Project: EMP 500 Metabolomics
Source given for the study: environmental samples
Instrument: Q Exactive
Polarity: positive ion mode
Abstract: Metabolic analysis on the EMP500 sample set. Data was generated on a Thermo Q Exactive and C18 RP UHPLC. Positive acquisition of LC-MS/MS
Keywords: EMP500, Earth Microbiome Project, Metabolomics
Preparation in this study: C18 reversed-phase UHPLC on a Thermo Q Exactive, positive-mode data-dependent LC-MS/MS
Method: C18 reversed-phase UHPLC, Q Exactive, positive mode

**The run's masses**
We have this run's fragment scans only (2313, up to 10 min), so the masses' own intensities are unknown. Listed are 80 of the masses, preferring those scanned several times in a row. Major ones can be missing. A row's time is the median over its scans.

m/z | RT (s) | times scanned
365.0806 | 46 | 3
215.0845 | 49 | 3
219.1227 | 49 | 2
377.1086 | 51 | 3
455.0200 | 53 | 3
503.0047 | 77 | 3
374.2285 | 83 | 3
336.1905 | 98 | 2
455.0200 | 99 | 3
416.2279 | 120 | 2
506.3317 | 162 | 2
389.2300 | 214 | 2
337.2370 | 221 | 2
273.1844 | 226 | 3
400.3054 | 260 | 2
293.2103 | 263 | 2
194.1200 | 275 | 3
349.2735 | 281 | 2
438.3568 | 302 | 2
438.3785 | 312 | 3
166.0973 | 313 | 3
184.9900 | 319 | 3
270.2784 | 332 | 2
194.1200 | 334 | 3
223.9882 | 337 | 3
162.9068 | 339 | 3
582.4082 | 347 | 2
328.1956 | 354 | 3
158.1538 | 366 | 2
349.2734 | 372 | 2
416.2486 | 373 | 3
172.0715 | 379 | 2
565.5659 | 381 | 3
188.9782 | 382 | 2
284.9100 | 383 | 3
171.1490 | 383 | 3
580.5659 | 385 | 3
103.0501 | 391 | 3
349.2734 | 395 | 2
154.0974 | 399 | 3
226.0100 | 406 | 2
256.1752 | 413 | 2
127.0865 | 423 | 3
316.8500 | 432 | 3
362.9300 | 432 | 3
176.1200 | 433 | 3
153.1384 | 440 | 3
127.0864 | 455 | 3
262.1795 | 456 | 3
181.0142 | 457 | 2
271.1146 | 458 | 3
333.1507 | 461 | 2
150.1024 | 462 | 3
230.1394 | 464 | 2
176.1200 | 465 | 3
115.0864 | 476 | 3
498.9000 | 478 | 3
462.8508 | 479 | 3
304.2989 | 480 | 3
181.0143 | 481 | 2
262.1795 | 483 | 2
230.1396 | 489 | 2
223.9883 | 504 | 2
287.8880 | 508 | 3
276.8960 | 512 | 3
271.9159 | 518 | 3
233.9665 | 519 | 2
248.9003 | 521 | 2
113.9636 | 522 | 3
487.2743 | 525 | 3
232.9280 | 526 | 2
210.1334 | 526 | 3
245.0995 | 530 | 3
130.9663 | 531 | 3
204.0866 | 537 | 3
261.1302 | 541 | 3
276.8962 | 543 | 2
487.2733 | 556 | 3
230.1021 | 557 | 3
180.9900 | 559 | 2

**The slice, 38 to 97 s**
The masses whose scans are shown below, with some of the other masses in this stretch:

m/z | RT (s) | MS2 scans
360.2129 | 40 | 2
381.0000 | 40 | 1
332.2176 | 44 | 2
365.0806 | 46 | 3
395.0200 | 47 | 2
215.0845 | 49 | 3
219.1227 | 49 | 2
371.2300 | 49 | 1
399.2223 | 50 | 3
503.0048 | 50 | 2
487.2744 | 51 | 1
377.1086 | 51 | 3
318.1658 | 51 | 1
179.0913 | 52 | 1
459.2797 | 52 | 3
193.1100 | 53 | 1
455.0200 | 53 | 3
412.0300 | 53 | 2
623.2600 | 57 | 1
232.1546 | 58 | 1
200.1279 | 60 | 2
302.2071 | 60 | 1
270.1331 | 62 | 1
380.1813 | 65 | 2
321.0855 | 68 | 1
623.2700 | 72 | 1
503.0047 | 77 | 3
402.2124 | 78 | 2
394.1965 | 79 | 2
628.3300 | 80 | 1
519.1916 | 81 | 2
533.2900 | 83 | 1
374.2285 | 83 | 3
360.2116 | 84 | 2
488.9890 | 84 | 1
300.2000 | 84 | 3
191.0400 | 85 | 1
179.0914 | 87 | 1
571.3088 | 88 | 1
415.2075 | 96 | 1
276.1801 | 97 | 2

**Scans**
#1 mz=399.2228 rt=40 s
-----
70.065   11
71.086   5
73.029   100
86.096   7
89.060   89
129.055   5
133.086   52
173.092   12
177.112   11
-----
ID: Fragments with one fitting formula: 173.092 C7H13N2O3+, 133.086 C6H13O3+, 89.060 C4H9O2+, 86.096 C5H12N+, 73.029 C3H5O2+, 70.065 C4H8N+. Ranked ion formulas (unconfirmed): C18H31N4O6+, score 0.29.

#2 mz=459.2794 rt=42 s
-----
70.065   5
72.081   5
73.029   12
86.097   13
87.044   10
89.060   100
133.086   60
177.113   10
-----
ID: Fragments with one fitting formula: 133.086 C6H13O3+, 89.060 C4H9O2+, 87.044 C4H7O2+, 86.097 C5H12N+, 73.029 C3H5O2+.

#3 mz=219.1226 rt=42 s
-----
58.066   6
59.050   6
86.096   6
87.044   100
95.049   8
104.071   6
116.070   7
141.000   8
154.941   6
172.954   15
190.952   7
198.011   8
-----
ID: Fragments with one fitting formula: 87.044 C4H7O2+, 86.096 C5H12N+, 59.050 C3H7O+, 58.066 C3H8N+. Ranked ion formulas (unconfirmed): C10H19O5+, score 0.12.

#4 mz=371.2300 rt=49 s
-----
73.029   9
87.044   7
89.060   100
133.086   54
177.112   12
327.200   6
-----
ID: Fragments with one fitting formula: 133.086 C6H13O3+, 89.060 C4H9O2+, 87.044 C4H7O2+, 73.029 C3H5O2+.

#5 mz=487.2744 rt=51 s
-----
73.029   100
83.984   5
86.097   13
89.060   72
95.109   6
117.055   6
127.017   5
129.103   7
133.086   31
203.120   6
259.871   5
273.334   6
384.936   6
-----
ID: Fragments with one fitting formula: 133.086 C6H13O3+, 129.103 C6H13N2O+, 117.055 C5H9O3+, 89.060 C4H9O2+, 86.097 C5H12N+, 73.029 C3H5O2+.

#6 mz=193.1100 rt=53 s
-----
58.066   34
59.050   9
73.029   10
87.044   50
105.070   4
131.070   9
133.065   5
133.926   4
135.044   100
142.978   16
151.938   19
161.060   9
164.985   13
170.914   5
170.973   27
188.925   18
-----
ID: Fragments with one fitting formula: 59.050 C3H7O+, 58.066 C3H8N+.

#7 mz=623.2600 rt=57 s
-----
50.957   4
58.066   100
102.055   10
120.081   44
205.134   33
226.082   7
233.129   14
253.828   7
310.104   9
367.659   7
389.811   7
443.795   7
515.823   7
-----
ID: Fragments with one fitting formula: 120.081 C8H10N+, 102.055 C4H8NO2+, 58.066 C3H8N+.

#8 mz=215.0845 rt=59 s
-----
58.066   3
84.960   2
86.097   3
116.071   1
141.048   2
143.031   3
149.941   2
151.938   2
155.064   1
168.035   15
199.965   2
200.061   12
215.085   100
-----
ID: Ranked ion formulas (unconfirmed): C9H15N2O2S+, score 0.75. The first would be C9H14N2O2S as [M+H]+. If C9H15N2O2S+: assigned product ions: 155.064 C7H11N2S+, 141.048 C6H9N2S+, 116.071 C5H10NO2+, 86.097 C5H12N+, 58.066 C3H8N+.

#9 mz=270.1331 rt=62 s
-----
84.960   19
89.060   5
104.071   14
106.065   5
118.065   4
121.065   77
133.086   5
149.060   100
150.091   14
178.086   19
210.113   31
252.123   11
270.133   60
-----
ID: C13H20NO5+; most likely C13H19NO5 as [M+H]+. No structure assigned. Estimated probability 0.98. Class: Carboxylic acids and derivatives.
Ranked candidates for C13H19NO5 [M+H]+:
COC(=O)C(NCC(O)C(O)CO)c1ccccc1 (in silico), p=14%
O=C(O)C(Cc1ccccc1)NCC(O)C(O)CO, p=4%
something else, p=82%
Peak assignments:
270.133 precursor
252.123 C13H18NO4+
210.113 C11H16NO3+
178.086 C10H12NO2+
150.091 C9H12NO+
149.060 C9H9O2+
133.086 C6H13O3+
121.065 C8H9O+
118.065 C8H8N+
106.065 C7H8N+
104.071 C4H10NO2+
89.060 C4H9O2+

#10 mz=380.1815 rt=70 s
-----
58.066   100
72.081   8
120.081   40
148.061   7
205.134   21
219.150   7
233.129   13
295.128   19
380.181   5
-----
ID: C18H26N3O6+; most likely C18H25N3O6 as [M+H]+. No structure assigned. Estimated probability 1.00.
Peak assignments:
380.181 precursor
295.128 C14H19N2O5+
233.129 C13H17N2O2+
219.150 C13H19N2O+
205.134 C12H17N2O+
148.061 C5H10NO4+
120.081 C8H10N+
72.081 C4H10N+
58.066 C3H8N+

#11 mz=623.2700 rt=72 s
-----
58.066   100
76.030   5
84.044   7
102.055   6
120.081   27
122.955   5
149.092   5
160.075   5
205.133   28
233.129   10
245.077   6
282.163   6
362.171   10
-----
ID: Fragments with one fitting formula: 120.081 C8H10N+, 102.055 C4H8NO2+, 84.044 C4H6NO+, 58.066 C3H8N+.

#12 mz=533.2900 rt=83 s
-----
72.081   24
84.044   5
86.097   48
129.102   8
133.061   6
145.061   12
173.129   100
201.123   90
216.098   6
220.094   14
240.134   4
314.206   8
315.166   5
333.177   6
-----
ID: Fragments with one fitting formula: 173.129 C8H17N2O2+, 145.061 C5H9N2O3+, 129.102 C6H13N2O+, 86.097 C5H12N+, 72.081 C4H10N+.

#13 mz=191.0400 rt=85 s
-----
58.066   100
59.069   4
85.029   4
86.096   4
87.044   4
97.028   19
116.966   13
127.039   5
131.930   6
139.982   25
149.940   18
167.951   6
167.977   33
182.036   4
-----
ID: Not annotated.

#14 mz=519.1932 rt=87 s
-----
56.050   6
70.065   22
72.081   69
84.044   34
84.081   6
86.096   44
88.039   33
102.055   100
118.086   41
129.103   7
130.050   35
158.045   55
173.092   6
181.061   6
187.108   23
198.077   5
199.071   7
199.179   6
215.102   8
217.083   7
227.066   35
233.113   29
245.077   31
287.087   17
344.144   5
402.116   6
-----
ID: C20H31N4O12+; most likely C20H30N4O12 as [M+H]+. No structure assigned. Estimated probability 0.97. Class: Carboxylic acids and derivatives.
Ranked candidates for C20H30N4O12 [M+H]+:
CC(=O)NC(CC(=O)O)C(=O)NC(CCC(=O)O)C(=O)NC(CC(=O)O)C(=O)NC(C(=O)O)C(C)C (in silico), p=17%
CC(=O)NC(CC(=O)O)C(=O)NC(CCC(=O)O)C(=O)NC(C(=O)NC(CC(=O)O)C(=O)O)C(C)C, p=5%
CC(=O)N(C(=O)C(NC(=O)C(CCC(=O)O)NC(=O)C(N)CC(=O)O)C(C)C)C(CC(=O)O)C(=O)O, p=4%
something else, p=74%
Peak assignments:
344.144 C14H22N3O7+
287.087 C11H15N2O7+
245.077 C9H13N2O6+
233.113 C9H17N2O5+
227.066 C9H11N2O5+
217.083 C8H13N2O5+
215.102 C9H15N2O4+
199.071 C8H11N2O4+
187.108 C8H15N2O3+
181.061 C8H9N2O3+
173.092 C7H13N2O3+
158.045 C6H8NO4+
130.050 C5H8NO3+
129.103 C6H13N2O+
118.086 C5H12NO2+
102.055 C4H8NO2+
88.039 C3H6NO2+
86.096 C5H12N+
84.081 C5H10N+
84.044 C4H6NO+
72.081 C4H10N+
70.065 C4H8N+
56.050 C3H6N+

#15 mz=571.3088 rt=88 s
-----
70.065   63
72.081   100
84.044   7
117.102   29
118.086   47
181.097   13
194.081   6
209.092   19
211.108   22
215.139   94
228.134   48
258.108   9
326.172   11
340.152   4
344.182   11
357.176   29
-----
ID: Fragments with one fitting formula: 118.086 C5H12NO2+, 117.102 C5H13N2O+, 84.044 C4H6NO+, 72.081 C4H10N+, 70.065 C4H8N+. Ranked ion formulas (unconfirmed): C25H43N6O9+, score 0.12.

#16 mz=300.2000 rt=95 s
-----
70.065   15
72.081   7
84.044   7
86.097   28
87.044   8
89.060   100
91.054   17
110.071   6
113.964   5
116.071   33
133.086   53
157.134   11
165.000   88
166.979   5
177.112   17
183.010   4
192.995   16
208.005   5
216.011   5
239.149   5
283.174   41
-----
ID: Ion formula C12H30NO7+; adduct and structure open. Estimated probability 1.00. Class: Organooxygen compounds.
Peak assignments:
283.174 C12H27O7+
239.149 C10H23O6+
133.086 C6H13O3+
91.054 C7H7+
89.060 C4H9O2+
87.044 C4H7O2+

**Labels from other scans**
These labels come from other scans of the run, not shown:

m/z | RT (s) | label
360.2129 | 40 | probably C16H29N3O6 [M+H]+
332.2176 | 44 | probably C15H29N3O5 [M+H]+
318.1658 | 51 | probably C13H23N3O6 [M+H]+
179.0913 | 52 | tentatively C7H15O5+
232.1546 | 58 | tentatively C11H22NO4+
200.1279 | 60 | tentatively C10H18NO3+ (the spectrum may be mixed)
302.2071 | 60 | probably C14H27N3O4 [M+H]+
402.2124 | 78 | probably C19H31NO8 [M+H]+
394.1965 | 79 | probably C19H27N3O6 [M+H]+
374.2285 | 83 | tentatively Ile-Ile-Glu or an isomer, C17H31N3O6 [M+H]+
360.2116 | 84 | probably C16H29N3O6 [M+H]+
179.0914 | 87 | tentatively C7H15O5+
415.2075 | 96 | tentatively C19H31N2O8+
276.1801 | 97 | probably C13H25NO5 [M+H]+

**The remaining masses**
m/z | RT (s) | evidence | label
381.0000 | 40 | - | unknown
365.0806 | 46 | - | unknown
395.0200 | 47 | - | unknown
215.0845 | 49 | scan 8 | unknown
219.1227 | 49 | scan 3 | unknown
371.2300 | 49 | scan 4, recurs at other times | unknown (perhaps background, or a peak's tail)
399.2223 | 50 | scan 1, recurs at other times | unknown (perhaps background, or a peak's tail)
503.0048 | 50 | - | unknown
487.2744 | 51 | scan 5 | unknown
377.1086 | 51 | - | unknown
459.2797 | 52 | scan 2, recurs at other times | unknown (perhaps background, or a peak's tail)
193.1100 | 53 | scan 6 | unknown
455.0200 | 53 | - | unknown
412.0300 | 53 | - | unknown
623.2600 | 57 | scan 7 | unknown
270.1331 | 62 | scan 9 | probably C13H19NO5 [M+H]+
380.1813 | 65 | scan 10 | probably C18H25N3O6 [M+H]+
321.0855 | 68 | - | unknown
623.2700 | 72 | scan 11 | unknown
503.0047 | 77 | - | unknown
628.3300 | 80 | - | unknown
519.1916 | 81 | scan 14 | probably C20H30N4O12 [M+H]+
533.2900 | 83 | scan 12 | unknown
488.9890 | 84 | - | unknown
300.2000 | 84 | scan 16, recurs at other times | C12H30NO7+ (perhaps background, or a peak's tail)
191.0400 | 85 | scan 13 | unknown
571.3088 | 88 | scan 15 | unknown